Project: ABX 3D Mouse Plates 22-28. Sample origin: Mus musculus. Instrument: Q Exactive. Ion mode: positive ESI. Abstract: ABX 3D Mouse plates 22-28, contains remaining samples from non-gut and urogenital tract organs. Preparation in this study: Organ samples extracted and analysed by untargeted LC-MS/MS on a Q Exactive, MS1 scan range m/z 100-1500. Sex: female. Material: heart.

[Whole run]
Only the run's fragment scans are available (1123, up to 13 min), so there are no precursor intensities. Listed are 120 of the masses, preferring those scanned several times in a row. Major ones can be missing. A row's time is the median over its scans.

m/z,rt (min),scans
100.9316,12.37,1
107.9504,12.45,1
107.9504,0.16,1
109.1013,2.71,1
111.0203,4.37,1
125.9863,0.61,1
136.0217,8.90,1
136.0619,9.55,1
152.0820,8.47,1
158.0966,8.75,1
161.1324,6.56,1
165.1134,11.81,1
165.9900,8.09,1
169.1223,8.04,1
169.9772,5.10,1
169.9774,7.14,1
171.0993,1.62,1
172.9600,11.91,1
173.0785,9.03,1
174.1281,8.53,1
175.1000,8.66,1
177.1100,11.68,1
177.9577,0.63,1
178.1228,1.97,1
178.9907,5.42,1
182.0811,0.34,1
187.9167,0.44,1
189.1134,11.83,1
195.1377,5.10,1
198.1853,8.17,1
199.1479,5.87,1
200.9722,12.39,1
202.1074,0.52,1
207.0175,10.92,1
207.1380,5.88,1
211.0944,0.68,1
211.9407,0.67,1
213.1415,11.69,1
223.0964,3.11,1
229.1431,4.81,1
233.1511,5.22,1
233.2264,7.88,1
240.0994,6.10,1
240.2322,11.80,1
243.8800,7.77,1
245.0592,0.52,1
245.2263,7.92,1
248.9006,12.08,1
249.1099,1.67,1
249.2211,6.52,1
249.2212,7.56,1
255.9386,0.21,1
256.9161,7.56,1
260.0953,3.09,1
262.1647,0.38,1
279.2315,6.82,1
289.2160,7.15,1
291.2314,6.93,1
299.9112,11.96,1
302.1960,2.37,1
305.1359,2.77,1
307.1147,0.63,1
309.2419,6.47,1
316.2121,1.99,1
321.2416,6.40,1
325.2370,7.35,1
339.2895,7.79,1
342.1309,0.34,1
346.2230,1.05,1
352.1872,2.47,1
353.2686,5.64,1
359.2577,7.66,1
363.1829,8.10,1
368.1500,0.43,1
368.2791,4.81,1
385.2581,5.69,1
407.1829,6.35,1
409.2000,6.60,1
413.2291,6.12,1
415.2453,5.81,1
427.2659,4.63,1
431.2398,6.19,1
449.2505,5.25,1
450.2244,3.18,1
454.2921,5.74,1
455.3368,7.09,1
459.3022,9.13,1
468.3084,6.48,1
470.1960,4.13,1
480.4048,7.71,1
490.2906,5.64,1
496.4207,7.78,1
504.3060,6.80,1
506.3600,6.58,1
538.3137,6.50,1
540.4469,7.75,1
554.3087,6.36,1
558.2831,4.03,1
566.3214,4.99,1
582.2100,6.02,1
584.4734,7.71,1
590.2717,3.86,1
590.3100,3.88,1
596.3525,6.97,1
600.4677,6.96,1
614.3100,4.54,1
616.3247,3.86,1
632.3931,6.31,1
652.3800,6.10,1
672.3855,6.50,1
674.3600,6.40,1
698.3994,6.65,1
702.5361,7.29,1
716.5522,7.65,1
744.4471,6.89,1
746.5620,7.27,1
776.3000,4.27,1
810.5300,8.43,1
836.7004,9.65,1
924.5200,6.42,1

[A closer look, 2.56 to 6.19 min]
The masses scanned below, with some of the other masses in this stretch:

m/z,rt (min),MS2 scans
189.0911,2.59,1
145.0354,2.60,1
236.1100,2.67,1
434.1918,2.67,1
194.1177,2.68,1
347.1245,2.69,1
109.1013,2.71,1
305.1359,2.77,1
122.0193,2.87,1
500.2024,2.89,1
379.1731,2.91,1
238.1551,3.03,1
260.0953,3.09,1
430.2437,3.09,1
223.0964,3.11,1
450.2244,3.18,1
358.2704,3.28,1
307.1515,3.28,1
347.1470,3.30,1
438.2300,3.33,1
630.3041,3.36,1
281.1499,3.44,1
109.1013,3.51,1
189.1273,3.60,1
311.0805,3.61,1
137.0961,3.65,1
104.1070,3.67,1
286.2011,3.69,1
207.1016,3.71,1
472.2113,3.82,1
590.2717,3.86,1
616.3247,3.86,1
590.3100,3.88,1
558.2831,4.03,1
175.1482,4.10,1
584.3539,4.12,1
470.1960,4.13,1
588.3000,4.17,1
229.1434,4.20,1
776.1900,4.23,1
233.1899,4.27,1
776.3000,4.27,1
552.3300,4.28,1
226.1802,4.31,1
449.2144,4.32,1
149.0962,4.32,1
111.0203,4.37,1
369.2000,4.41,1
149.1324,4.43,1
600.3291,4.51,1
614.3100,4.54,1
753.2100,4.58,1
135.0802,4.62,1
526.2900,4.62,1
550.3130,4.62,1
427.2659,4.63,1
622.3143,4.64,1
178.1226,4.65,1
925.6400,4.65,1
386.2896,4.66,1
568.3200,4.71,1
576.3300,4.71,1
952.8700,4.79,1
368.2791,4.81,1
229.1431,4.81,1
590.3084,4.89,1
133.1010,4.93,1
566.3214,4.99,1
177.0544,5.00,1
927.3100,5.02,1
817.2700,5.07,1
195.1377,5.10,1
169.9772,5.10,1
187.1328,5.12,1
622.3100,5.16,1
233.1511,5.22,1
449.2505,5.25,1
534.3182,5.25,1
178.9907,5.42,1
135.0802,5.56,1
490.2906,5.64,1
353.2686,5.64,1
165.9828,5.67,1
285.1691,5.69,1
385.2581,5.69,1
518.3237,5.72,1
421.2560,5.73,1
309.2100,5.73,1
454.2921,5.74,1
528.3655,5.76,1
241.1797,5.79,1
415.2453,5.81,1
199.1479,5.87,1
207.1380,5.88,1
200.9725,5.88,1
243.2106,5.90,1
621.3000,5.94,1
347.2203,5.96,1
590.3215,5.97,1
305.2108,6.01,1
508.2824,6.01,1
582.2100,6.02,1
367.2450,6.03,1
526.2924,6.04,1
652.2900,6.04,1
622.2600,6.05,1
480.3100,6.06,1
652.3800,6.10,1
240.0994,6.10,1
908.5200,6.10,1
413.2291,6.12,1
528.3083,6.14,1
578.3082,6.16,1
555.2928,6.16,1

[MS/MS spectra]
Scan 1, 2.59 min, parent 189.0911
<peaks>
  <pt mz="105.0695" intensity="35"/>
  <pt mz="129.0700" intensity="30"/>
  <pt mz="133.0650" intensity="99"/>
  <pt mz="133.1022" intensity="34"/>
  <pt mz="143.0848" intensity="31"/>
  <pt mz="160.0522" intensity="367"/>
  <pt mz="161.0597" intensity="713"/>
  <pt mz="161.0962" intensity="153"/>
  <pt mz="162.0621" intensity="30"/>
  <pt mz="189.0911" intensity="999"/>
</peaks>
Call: Composition C12H13O2+; not identified further. (p = 1.00).
Assigned peaks:
105.0695 C8H9+
129.0700 C10H9+
133.0650 C9H9O+
143.0848 C11H11+
160.0522 C10H8O2+•
161.0597 C10H9O2+
161.0962 C11H13O+
189.0911 C12H13O2+ precursor

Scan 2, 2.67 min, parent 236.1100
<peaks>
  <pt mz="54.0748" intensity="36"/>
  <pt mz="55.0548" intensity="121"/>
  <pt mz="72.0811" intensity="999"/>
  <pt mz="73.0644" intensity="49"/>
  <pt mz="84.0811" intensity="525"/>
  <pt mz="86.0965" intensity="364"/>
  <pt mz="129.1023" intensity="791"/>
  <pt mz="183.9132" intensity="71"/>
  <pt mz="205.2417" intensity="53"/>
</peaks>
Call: By mass alone: 129.1023 C6H13N2O+, 86.0965 C5H12N+, 84.0811 C5H10N+, 72.0811 C4H10N+, 55.0548 C4H7+.

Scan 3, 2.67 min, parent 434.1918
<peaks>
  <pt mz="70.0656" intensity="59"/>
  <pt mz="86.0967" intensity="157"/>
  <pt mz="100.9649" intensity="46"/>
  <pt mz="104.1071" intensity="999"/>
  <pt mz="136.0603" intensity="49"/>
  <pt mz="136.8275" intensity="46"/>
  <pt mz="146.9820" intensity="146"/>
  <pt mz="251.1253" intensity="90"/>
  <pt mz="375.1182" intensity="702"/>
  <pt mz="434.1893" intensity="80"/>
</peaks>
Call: Tentatively the lipid LPC 9:1;O (C17H34NO8P, [M+Na]+). (p = 0.50).
Assigned peaks:
70.0656 C4H8N+
86.0967 C5H12N+
104.1071 C5H14NO+
136.0603 C4H10NO4+
146.9820 C2H5NaO4P+
251.1253 C12H20NaO4+
375.1182 C14H25NaO8P+
434.1893 C17H34NNaO8P+ precursor

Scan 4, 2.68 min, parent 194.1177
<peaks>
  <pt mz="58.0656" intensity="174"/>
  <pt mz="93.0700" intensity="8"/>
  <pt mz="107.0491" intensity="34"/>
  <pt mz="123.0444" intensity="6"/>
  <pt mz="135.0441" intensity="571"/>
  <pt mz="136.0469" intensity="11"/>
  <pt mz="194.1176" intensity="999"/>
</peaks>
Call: Tentatively (4-carboxyphenyl)methyl-trimethylazanium, C[N+](C)(C)Cc1ccc(C(=O)O)cc1 (C11H16NO2, [M]+). (p = 0.58).
Assigned peaks:
58.0656 C3H8N+
107.0491 C7H7O+
135.0441 C8H7O2+
194.1176 C11H16NO2+ precursor
Candidates for C11H16NO2 [M]+, with the chance of each:
(4-carboxyphenyl)methyl-trimethylazanium, C[N+](C)(C)Cc1ccc(C(=O)O)cc1, p=0.58
(3-carboxyphenyl)methyl-trimethylazanium, C[N+](C)(C)Cc1cccc(C(=O)O)c1, p=0.06
something else, p=0.36

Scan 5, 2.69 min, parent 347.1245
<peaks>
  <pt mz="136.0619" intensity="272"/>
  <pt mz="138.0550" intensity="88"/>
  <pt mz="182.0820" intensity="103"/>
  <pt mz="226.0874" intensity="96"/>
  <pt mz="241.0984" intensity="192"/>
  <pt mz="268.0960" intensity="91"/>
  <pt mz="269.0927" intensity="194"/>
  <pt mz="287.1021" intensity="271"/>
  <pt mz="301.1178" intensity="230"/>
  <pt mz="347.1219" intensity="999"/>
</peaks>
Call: Tentative composition C17H19N2O6+. (p = 0.57).
Assigned peaks:
138.0550 C7H8NO2+
182.0820 C9H12NO3+
268.0960 C16H14NO3+
269.0927 C15H13N2O3+
287.1021 C15H15N2O4+
301.1178 C16H17N2O4+
347.1219 C17H19N2O6+ precursor
Candidates for C17H18N2O6 [M+H]+, with the chance of each:
O=Cc1cc(CCC(=O)O)c(Cc2[nH]c(C=O)cc2CCC(=O)O)[nH]1, p=0.14
something else, p=0.86

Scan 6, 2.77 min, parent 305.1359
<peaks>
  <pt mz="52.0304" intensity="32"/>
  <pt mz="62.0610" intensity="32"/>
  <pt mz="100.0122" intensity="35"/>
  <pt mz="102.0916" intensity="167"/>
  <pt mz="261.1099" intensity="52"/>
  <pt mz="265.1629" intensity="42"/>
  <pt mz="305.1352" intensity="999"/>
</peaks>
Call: Tentative composition C15H22NaO5+. This scan alone may not settle the call.

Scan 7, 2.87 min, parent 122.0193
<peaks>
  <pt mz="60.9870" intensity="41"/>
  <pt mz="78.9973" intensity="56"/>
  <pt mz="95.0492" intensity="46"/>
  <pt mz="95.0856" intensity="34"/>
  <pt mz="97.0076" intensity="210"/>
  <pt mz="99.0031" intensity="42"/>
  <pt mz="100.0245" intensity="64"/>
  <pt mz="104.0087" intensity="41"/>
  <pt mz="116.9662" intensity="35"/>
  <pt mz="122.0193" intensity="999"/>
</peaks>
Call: Neutral losses: H2O to 104.0087.

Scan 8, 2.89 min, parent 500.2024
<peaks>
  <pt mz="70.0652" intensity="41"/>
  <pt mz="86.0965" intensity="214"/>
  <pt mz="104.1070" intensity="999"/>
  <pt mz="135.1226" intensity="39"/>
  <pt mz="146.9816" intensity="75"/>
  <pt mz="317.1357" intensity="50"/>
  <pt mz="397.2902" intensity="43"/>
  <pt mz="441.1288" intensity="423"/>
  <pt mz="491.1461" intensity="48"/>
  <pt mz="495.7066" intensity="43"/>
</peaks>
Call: Ranked ion formulas (unconfirmed): C25H30N3O8+, score 0.52. The first would be C25H29N3O8 as [M+H]+. Under C25H30N3O8+: fragment formulas: 441.1288 C22H21N2O8+, 317.1357 C13H21N2O7+, 104.1070 C5H14NO+, 86.0965 C5H12N+, 70.0652 C4H8N+. Neutral losses: C3H9N to 441.1288.

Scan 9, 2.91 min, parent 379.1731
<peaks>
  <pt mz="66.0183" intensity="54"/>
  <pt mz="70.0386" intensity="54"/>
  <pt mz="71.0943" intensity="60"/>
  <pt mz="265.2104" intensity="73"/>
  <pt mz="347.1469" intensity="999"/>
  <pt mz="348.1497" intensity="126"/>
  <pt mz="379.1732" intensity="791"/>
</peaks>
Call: Tentative composition C18H28NaO7+. (p = 0.53).
Assigned peaks:
347.1469 C17H24NaO6+
379.1732 C18H28NaO7+ precursor

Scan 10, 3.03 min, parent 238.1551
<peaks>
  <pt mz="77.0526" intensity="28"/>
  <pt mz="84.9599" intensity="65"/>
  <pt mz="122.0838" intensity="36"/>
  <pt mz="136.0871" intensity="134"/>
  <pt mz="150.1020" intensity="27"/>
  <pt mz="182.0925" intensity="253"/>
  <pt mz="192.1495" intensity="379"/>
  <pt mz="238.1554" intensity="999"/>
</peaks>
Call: C12H20N3O2+; most likely C12H19N3O2 as [M+H]+. No structure assigned. (p = 0.86).
Assigned peaks:
136.0871 C7H10N3+
150.1020 C8H12N3+
182.0925 C8H12N3O2+
192.1495 C11H18N3+
238.1554 C12H20N3O2+ precursor
Candidates for C12H19N3O2 [M+H]+, with the chance of each:
Cc1cc(C)nc(N(CC(=O)O)CC(C)C)n1, p=0.18
Cc1ncc(N(CC(=O)O)CC(C)C)nc1C, p=0.03
something else, p=0.79

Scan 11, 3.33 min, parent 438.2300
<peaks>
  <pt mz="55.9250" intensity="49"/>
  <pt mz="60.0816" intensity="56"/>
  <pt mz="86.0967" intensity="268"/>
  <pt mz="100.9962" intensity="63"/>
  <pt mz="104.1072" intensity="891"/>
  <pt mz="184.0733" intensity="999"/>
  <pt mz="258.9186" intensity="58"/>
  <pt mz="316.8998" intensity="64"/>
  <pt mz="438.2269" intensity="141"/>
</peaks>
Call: Ranked ion formulas (unconfirmed): C23H36NO5S+, score 0.41. By mass alone: 104.1072 C5H14NO+, 86.0967 C5H12N+.

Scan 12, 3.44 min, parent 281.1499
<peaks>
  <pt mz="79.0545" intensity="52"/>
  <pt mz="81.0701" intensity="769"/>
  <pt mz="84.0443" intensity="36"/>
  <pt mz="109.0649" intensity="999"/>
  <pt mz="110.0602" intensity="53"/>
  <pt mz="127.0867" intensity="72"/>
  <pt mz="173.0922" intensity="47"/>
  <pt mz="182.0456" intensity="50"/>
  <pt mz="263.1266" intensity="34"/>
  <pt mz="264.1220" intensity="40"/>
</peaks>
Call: Level 4: C14H20N2O4 | [M+H]+.
Assigned peaks:
79.0545 C6H7+
81.0701 C6H9+
109.0649 C7H9O+
110.0602 C6H8NO+
127.0867 C6H11N2O+
173.0922 C7H13N2O3+
182.0456 C8H8NO4+
264.1220 C14H18NO4+

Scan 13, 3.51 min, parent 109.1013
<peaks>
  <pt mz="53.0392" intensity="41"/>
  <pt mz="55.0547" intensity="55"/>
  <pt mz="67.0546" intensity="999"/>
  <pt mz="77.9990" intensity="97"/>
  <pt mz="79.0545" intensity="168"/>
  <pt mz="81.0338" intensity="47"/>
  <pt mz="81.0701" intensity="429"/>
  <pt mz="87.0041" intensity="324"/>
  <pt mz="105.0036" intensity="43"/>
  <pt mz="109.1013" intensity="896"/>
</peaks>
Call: Composition C8H13+; not identified further. (p = 1.00).
Assigned peaks:
53.0392 C4H5+
55.0547 C4H7+
67.0546 C5H7+
79.0545 C6H7+
81.0701 C6H9+
109.1013 C8H13+ precursor

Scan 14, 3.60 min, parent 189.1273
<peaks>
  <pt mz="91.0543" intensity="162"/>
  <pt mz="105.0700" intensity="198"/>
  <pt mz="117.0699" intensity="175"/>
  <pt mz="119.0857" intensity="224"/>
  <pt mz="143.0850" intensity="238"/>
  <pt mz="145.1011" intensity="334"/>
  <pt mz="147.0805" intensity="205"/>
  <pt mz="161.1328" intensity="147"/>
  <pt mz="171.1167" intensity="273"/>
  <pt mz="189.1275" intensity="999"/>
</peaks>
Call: Composition C13H17O+; not identified further. (p = 1.00).
Assigned peaks:
91.0543 C7H7+
105.0700 C8H9+
117.0699 C9H9+
119.0857 C9H11+
143.0850 C11H11+
145.1011 C11H13+
147.0805 C10H11O+
161.1328 C12H17+
171.1167 C13H15+
189.1275 C13H17O+ precursor

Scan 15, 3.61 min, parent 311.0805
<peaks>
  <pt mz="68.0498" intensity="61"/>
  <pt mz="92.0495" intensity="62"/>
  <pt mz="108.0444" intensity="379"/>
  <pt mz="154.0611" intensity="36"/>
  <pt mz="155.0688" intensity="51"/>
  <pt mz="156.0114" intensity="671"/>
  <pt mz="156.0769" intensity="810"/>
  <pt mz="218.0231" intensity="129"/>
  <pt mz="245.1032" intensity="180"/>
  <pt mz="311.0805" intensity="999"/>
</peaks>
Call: Sulfadimethoxine, C12H14N4O4S, [M+H]+, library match (level 2). SMILES COc1cc(NS(=O)(=O)c2ccc(N)cc2)nc(OC)n1 Alternative with the same formula: Sulfadoxine (COc1ncnc(NS(=O)(=O)c2ccc(N)cc2)c1OC). (Benzenoids > Benzene and substituted derivatives).
Assigned peaks:
92.0495 C6H6N+
108.0444 C6H6NO+
154.0611 C6H8N3O2+
156.0114 C6H6NO2S+
156.0769 C6H10N3O2+
218.0231 C6H8N3O4S+
245.1032 C12H13N4O2+
311.0805 C12H15N4O4S+ precursor

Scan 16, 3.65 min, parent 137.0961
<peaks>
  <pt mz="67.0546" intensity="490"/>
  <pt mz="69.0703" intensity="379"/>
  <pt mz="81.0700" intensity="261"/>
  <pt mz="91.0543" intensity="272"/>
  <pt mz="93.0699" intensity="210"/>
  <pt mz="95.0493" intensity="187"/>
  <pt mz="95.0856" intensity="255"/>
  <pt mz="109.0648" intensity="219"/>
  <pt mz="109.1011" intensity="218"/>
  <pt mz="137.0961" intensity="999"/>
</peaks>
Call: Composition C9H13O+; not identified further. (p = 1.00).
Assigned peaks:
67.0546 C5H7+
69.0703 C5H9+
81.0700 C6H9+
91.0543 C7H7+
93.0699 C7H9+
95.0493 C6H7O+
95.0856 C7H11+
109.0648 C7H9O+
109.1011 C8H13+
137.0961 C9H13O+ precursor

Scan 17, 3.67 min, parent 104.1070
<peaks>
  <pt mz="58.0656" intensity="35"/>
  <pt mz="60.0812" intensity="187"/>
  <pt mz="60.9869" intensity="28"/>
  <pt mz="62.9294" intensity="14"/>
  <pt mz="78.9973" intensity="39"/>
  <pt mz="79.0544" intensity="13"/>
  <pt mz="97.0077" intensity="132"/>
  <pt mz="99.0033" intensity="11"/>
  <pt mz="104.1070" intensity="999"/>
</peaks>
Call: C5H14NO, seen as [M]+; assigned to Choline, C[N+](C)(C)CCO. (p = 0.95). Class: Organonitrogen compounds.
Assigned peaks:
58.0656 C3H8N+ dimethyliminium
60.0812 C3H10N+ protonated trimethylamine
104.1070 C5H14NO+ precursor
Candidates for C5H14NO [M]+, with the chance of each:
Choline, C[N+](C)(C)CCO, p=0.95
something else, p=0.05

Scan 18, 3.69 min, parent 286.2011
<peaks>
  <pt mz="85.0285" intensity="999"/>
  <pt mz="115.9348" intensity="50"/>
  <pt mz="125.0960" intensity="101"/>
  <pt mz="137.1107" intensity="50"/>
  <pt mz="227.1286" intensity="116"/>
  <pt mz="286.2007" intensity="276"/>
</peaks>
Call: Composition C15H28NO4+; not identified further. (p = 1.00). Class: Fatty Acyls.
Assigned peaks:
85.0285 C4H5O2+
125.0960 C8H13O+
227.1286 C12H19O4+
286.2007 C15H28NO4+ precursor

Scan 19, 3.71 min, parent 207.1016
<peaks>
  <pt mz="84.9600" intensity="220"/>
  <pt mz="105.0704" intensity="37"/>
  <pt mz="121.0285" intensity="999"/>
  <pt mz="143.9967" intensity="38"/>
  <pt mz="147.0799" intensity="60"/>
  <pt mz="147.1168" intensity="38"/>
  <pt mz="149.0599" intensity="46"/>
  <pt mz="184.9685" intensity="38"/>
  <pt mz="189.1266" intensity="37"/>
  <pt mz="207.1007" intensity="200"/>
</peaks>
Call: Composition C12H15O3+; not identified further. This scan alone may not settle the call. (p = 0.97).
Assigned peaks:
121.0285 C7H5O2+
147.0799 C10H11O+
149.0599 C9H9O2+
207.1007 C12H15O3+ precursor

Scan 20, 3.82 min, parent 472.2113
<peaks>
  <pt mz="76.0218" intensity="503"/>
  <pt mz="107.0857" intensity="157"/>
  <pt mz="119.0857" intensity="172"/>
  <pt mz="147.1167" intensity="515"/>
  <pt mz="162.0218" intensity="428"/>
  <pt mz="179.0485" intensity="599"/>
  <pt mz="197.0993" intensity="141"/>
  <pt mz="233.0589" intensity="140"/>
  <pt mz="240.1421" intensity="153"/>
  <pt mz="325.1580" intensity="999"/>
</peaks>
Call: C21H34N3O7S+; most likely C21H33N3O7S as [M+H]+. No structure assigned. (p = 0.92). Class: Carboxylic acids and derivatives.
Assigned peaks:
76.0218 C2H6NS+
107.0857 C8H11+
119.0857 C9H11+
147.1167 C11H15+
162.0218 C5H8NO3S+
197.0993 C11H17OS+
240.1421 C13H22NOS+
325.1580 C16H25N2O3S+

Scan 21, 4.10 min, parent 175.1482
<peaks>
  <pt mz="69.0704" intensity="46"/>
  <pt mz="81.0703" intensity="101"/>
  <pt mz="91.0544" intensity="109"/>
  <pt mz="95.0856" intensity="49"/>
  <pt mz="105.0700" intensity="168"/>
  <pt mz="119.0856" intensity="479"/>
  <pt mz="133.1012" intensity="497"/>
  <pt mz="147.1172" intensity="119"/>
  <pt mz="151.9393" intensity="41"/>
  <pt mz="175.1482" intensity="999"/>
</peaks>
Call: Composition C13H19+; not identified further. (p = 1.00).
Assigned peaks:
69.0704 C5H9+
81.0703 C6H9+
91.0544 C7H7+
95.0856 C7H11+
105.0700 C8H9+
119.0856 C9H11+
133.1012 C10H13+
147.1172 C11H15+
175.1482 C13H19+ precursor
Candidates for C13H20O [M+H-H2O]+, with the chance of each:
2,5,5-trimethyl-1,3,6,7-tetrahydronaphthalen-2-ol, CC1(O)CC=C2C(=CCCC2(C)C)C1, p=0.12
CC1=CC2=CC(O)CC(C)(C)C2CC1 (in silico), p=0.03
something else, p=0.85

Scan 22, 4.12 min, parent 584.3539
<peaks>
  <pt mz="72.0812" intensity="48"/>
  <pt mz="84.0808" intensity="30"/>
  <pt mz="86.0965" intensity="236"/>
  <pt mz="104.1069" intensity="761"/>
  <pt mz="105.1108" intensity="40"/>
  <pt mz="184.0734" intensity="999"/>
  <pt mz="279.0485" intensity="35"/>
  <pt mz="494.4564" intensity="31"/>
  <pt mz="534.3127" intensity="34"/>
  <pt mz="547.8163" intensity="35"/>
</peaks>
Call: By mass alone: 104.1069 C5H14NO+, 86.0965 C5H12N+.

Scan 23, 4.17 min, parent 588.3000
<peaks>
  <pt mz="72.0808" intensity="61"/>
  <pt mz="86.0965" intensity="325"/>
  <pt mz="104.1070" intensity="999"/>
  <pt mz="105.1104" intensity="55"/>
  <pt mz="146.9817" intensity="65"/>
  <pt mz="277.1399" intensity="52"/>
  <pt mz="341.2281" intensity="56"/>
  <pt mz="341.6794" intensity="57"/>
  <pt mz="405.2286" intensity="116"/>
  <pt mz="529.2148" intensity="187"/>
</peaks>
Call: By mass alone: 104.1070 C5H14NO+, 86.0965 C5H12N+, 72.0808 C4H10N+.

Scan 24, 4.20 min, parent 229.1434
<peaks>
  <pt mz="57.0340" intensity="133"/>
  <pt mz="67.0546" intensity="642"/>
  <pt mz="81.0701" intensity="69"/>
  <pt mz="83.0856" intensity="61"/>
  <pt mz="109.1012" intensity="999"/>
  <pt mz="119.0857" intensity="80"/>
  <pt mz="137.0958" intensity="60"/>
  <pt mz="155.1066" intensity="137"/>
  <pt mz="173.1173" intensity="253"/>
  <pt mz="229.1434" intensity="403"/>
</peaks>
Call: C12H21O4+; most likely C12H20O4 as [M+H]+. No structure assigned. (p = 0.96).
Assigned peaks:
57.0340 C3H5O+
67.0546 C5H7+
81.0701 C6H9+
83.0856 C6H11+
109.1012 C8H13+
119.0857 C9H11+
137.0958 C9H13O+
155.1066 C9H15O2+
173.1173 C9H17O3+
229.1434 C12H21O4+ precursor

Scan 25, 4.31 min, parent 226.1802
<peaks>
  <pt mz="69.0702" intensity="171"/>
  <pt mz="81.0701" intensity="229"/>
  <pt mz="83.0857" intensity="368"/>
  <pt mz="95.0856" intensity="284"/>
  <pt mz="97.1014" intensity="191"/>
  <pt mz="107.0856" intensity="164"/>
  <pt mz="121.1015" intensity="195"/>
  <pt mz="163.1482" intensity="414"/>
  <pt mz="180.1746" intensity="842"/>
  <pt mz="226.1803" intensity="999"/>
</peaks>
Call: Composition C13H24NO2+; not identified further. (p = 1.00).
Assigned peaks:
69.0702 C5H9+
81.0701 C6H9+
83.0857 C6H11+
95.0856 C7H11+
97.1014 C7H13+
107.0856 C8H11+
121.1015 C9H13+
163.1482 C12H19+
180.1746 C12H22N+
226.1803 C13H24NO2+ precursor

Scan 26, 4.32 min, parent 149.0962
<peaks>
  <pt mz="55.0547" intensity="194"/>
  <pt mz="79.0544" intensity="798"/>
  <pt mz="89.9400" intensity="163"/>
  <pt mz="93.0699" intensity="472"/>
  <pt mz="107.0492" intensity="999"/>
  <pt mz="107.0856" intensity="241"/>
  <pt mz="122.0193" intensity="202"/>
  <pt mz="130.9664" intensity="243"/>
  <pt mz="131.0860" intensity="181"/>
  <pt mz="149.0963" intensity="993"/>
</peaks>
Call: Composition C10H13O+; not identified further. (p = 1.00).
Assigned peaks:
55.0547 C4H7+
79.0544 C6H7+
93.0699 C7H9+
107.0492 C7H7O+
107.0856 C8H11+
131.0860 C10H11+
149.0963 C10H13O+ precursor

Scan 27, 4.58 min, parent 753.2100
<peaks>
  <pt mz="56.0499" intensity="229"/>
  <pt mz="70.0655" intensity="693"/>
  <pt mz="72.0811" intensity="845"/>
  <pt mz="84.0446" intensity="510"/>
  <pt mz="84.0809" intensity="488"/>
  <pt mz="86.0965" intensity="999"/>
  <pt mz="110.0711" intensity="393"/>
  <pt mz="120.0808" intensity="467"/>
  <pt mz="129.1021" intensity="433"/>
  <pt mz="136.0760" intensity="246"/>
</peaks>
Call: By mass alone: 136.0760 C8H10NO+, 129.1021 C6H13N2O+, 120.0808 C8H10N+, 110.0711 C5H8N3+, 86.0965 C5H12N+, 84.0809 C5H10N+, 84.0446 C4H6NO+, 72.0811 C4H10N+, 70.0655 C4H8N+, 56.0499 C3H6N+.

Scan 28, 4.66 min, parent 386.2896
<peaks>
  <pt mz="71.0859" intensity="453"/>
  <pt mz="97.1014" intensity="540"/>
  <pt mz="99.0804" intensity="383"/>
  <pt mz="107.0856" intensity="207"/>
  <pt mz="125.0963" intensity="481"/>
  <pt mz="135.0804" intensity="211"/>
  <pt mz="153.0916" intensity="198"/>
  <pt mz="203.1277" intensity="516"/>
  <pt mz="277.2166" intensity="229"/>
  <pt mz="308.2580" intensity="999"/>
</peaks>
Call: Tentative composition C21H40NO5+. This ion alone may not settle the call. (p = 0.52).
Assigned peaks:
71.0859 C5H11+
97.1014 C7H13+
99.0804 C6H11O+
107.0856 C8H11+
125.0963 C8H13O+
135.0804 C9H11O+
153.0916 C9H13O2+
203.1277 C10H19O4+
277.2166 C18H29O2+
308.2580 C19H34NO2+

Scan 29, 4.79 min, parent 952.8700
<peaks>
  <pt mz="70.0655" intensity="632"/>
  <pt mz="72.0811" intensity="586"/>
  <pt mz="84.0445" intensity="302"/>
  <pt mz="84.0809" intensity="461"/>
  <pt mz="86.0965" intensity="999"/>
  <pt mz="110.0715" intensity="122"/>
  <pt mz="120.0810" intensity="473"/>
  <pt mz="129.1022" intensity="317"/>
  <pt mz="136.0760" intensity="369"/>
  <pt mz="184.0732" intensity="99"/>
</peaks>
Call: By mass alone: 136.0760 C8H10NO+, 129.1022 C6H13N2O+, 120.0810 C8H10N+, 110.0715 C5H8N3+, 86.0965 C5H12N+, 84.0809 C5H10N+, 84.0445 C4H6NO+, 72.0811 C4H10N+, 70.0655 C4H8N+.

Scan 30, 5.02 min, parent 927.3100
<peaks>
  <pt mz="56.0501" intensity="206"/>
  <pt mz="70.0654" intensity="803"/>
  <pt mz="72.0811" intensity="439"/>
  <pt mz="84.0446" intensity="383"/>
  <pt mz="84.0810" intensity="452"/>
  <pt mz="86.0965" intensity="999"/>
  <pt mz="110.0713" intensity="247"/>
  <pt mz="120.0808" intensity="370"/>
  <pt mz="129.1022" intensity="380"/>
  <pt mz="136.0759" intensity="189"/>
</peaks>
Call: By mass alone: 136.0759 C8H10NO+, 129.1022 C6H13N2O+, 120.0808 C8H10N+, 110.0713 C5H8N3+, 86.0965 C5H12N+, 84.0810 C5H10N+, 84.0446 C4H6NO+, 72.0811 C4H10N+, 70.0654 C4H8N+, 56.0501 C3H6N+.

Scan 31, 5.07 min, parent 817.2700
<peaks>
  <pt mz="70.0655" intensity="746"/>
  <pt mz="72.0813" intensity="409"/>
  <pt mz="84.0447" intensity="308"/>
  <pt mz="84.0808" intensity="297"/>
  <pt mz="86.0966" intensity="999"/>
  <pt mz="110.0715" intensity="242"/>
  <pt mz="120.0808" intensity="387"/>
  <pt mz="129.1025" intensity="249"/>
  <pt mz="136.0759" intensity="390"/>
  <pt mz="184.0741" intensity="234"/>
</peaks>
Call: By mass alone: 136.0759 C8H10NO+, 129.1025 C6H13N2O+, 120.0808 C8H10N+, 110.0715 C5H8N3+, 86.0966 C5H12N+, 84.0808 C5H10N+, 84.0447 C4H6NO+, 72.0813 C4H10N+, 70.0655 C4H8N+.

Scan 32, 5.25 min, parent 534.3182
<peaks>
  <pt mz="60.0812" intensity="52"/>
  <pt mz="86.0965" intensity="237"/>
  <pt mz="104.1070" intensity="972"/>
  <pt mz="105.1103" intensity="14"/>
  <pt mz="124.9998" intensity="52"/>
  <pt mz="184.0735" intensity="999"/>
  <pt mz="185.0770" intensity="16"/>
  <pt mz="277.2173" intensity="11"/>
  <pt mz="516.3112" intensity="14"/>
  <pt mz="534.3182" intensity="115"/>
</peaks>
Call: Likely the lipid PC 18:2 (C26H48NO8P, [M+H]+). (p = 0.88).
Assigned peaks:
60.0812 C3H10N+
86.0965 C5H12N+
104.1070 C5H14NO+
124.9998 C2H6O4P+
184.0735 C5H15NO4P+
534.3182 C26H49NO8P+ precursor

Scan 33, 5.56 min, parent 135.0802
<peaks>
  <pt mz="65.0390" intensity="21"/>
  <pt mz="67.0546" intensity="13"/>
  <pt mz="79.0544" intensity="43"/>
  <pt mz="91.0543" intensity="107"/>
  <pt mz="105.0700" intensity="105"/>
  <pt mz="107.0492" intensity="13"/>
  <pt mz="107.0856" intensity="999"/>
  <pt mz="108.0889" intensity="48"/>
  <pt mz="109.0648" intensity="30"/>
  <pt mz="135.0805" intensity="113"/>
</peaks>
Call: Composition C9H11O+; not identified further. (p = 1.00). Class: Benzene and substituted derivatives.
Assigned peaks:
79.0544 C6H7+
91.0543 C7H7+
105.0700 C8H9+
107.0856 C8H11+
135.0805 C9H11O+ precursor

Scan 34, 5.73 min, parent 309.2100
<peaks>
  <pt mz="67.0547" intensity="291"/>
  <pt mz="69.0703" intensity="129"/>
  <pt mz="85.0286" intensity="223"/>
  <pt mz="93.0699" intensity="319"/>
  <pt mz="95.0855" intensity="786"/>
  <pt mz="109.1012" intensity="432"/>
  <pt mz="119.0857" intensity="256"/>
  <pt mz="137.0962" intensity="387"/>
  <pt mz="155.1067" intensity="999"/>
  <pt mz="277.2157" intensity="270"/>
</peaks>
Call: The ion at 155.1067 would be the monomer if this is a proton-bound dimer. Ranked ion formulas (unconfirmed): C15H33O4S+, score 0.15. By mass alone: 119.0857 C9H11+, 109.1012 C8H13+, 95.0855 C7H11+, 93.0699 C7H9+, 85.0286 C4H5O2+, 69.0703 C5H9+, 67.0547 C5H7+.

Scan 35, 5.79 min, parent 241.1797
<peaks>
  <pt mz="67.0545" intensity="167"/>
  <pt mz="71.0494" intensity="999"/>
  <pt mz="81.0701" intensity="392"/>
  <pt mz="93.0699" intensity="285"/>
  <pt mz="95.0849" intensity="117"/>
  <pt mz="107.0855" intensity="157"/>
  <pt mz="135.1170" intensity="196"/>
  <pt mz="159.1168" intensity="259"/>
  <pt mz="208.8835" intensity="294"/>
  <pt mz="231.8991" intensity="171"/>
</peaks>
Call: Composition C14H25O3+; not identified further. (p = 0.99).
Assigned peaks:
67.0545 C5H7+
71.0494 C4H7O+
81.0701 C6H9+
93.0699 C7H9+
95.0849 C7H11+
107.0855 C8H11+
135.1170 C10H15+
159.1168 C12H15+

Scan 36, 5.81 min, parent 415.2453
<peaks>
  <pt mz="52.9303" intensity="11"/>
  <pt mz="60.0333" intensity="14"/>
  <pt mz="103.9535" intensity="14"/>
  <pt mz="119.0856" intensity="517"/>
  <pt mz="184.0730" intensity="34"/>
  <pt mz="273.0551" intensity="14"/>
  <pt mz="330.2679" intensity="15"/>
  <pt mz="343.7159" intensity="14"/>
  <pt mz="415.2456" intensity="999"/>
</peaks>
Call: Composition C23H36NaO5+; not identified further. This ion alone may not settle the call. (p = 0.98).
Assigned peaks:
119.0856 C9H11+
415.2456 C23H36NaO5+ precursor

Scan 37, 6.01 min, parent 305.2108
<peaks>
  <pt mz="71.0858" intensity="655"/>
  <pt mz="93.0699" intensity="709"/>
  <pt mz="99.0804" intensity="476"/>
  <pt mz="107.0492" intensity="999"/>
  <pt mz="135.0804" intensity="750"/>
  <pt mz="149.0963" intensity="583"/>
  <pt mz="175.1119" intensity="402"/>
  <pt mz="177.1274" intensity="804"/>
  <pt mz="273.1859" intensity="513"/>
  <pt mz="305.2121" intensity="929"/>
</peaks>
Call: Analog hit: FA 18:3;O2 | [M+H-H2O]+ | delta +12.0000 | +C. Ion formula C19H29O3+. The scaffold is a hypothesis.
Assigned peaks:
71.0858 C5H11+
93.0699 C7H9+
99.0804 C6H11O+
107.0492 C7H7O+
135.0804 C9H11O+
149.0963 C10H13O+
175.1119 C12H15O+
177.1274 C12H17O+
305.2121 C19H29O3+ precursor

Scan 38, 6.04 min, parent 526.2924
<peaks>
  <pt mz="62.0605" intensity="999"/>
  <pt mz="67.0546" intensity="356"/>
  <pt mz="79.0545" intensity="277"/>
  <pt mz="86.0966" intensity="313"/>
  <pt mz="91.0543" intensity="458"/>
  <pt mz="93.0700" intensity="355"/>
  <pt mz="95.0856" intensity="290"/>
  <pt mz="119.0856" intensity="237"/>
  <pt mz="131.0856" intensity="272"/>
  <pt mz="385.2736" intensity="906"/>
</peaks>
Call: Composition C27H45NO7P+; not identified further. (p = 1.00). Class: Glycerophospholipids.
Assigned peaks:
62.0605 C2H8NO+
67.0546 C5H7+
79.0545 C6H7+
86.0966 C5H12N+
91.0543 C7H7+
93.0700 C7H9+
95.0856 C7H11+
119.0856 C9H11+
131.0856 C10H11+
385.2736 C25H37O3+

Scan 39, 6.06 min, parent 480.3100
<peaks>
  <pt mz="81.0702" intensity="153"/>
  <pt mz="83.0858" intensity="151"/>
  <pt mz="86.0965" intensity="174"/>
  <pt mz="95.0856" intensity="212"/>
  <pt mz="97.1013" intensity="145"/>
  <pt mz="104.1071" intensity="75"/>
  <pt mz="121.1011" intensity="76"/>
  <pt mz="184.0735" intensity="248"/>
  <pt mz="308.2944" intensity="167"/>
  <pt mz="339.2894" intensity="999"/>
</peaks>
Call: Tentative composition C23H47NO7P+. (p = 0.84). Class: Glycerophospholipids.
Assigned peaks:
81.0702 C6H9+
83.0858 C6H11+
86.0965 C5H12N+
95.0856 C7H11+
97.1013 C7H13+
104.1071 C5H14NO+
121.1011 C9H13+
184.0735 C5H15NO4P+
308.2944 C20H38NO+
339.2894 C21H39O3+

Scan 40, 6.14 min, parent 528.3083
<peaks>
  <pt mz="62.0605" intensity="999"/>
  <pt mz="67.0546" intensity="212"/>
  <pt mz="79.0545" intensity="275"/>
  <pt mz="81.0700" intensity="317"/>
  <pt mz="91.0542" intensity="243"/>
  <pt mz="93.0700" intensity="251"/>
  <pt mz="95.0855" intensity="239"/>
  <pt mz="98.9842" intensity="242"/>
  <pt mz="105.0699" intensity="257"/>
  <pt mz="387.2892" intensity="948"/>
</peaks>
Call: Composition C27H47NO7P+; not identified further. (p = 1.00). Class: Glycerophospholipids.
Assigned peaks:
62.0605 C2H8NO+
67.0546 C5H7+
79.0545 C6H7+
81.0700 C6H9+
91.0542 C7H7+
93.0700 C7H9+
95.0855 C7H11+
98.9842 H4O4P+
105.0699 C8H9+
387.2892 C25H39O3+

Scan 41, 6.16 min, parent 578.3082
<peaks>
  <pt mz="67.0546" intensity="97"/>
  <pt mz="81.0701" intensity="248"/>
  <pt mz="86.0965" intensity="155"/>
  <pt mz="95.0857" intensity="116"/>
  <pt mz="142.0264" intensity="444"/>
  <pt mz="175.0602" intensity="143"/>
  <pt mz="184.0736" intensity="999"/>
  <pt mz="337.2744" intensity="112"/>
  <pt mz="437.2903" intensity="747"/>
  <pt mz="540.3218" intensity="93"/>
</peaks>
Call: Composition C27H49NO10P+; not identified further. (p = 0.99). Class: Glycerophospholipids.
Assigned peaks:
67.0546 C5H7+
81.0701 C6H9+
86.0965 C5H12N+
95.0857 C7H11+
142.0264 C2H9NO4P+
175.0602 C7H11O5+
184.0736 C5H15NO4P+
337.2744 C21H37O3+
437.2903 C25H41O6+

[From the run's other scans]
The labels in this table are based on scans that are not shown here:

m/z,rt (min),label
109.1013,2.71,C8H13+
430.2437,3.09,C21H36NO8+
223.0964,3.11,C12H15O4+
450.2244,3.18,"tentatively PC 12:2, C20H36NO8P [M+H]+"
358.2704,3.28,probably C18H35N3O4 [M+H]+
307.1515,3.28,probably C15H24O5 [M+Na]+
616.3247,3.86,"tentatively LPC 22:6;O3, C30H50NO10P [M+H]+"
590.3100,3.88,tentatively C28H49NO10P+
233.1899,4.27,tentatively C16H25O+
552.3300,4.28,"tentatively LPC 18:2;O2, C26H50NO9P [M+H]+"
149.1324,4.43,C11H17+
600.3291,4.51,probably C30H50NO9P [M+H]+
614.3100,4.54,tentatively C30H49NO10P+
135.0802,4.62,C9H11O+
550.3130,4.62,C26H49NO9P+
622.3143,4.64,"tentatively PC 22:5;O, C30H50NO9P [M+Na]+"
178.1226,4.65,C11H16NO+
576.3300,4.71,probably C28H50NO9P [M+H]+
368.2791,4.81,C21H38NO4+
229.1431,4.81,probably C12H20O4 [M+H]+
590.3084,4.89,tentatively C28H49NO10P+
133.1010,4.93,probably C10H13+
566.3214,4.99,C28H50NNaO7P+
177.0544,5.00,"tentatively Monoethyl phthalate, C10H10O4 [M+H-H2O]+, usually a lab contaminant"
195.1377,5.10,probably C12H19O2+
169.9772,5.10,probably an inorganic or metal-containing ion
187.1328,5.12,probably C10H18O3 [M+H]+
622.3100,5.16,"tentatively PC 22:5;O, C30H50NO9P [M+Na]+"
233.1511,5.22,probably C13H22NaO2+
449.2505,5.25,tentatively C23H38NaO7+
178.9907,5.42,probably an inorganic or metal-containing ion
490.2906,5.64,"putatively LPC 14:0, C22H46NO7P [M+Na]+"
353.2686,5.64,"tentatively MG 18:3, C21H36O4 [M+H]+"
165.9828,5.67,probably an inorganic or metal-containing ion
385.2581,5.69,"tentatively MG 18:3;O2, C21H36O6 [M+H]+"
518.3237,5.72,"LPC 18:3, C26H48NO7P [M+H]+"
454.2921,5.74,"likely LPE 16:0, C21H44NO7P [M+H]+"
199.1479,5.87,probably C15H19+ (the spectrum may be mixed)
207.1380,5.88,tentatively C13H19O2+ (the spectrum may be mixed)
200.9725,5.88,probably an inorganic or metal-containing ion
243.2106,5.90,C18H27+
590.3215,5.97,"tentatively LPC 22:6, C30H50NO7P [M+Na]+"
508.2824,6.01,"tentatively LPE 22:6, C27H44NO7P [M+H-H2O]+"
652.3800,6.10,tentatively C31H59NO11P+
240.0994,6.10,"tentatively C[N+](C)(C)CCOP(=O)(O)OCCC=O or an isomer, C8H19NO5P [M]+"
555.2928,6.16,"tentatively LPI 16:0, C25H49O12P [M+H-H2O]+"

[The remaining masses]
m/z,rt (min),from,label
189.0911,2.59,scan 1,C12H13O2+
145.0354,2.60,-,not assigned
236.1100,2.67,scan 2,not assigned
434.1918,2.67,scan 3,"tentatively LPC 9:1;O, C17H34NO8P [M+Na]+"
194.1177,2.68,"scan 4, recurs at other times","tentatively (4-carboxyphenyl)methyl-trimethylazanium, C11H16NO2 [M]+, usually a lab contaminant (perhaps background, or a peak's tail)"
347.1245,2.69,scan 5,tentatively C17H19N2O6+
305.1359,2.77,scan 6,tentatively C15H22NaO5+
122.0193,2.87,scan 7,not assigned
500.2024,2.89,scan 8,not assigned
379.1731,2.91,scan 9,tentatively C18H28NaO7+
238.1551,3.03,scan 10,probably C12H19N3O2 [M+H]+
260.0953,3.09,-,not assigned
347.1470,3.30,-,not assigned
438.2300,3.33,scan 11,not assigned
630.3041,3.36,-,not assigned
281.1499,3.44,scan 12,probably C14H20N2O4 [M+H]+
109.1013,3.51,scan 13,C8H13+
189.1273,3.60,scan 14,C13H17O+
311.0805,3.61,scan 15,"putatively Sulfadimethoxine or an isomer, C12H14N4O4S [M+H]+, often an added standard"
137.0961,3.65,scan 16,C9H13O+
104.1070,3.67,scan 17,"Choline, C5H14NO [M]+"
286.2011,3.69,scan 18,C15H28NO4+
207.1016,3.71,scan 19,probably C12H15O3+
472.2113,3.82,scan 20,probably C21H33N3O7S [M+H]+
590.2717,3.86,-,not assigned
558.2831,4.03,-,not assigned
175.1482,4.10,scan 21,C13H19+
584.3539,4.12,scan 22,not assigned
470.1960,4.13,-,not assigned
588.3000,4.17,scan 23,not assigned
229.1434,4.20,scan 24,probably C12H20O4 [M+H]+
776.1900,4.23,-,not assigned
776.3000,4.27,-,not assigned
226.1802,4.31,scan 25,C13H24NO2+
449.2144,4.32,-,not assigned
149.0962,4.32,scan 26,C10H13O+
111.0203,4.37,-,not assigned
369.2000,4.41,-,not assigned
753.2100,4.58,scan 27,not assigned
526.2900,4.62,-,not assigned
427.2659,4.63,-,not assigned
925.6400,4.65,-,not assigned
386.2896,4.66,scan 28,tentatively C21H40NO5+
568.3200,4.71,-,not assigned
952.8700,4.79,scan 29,not assigned
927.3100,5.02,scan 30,not assigned
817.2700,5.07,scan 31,not assigned
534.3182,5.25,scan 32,"likely PC 18:2, C26H48NO8P [M+H]+"
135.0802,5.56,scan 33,C9H11O+
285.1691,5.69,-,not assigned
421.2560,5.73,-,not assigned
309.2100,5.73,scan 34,not assigned
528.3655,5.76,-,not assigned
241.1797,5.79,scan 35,C14H25O3+
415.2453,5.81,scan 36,probably C23H36NaO5+
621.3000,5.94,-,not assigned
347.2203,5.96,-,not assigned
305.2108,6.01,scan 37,C19H29O3+
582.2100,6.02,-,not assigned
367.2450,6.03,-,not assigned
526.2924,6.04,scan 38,C27H45NO7P+
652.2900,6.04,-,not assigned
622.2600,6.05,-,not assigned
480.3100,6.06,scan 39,tentatively C23H47NO7P+
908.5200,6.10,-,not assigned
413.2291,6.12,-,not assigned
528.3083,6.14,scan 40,C27H47NO7P+
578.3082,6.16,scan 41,C27H49NO10P+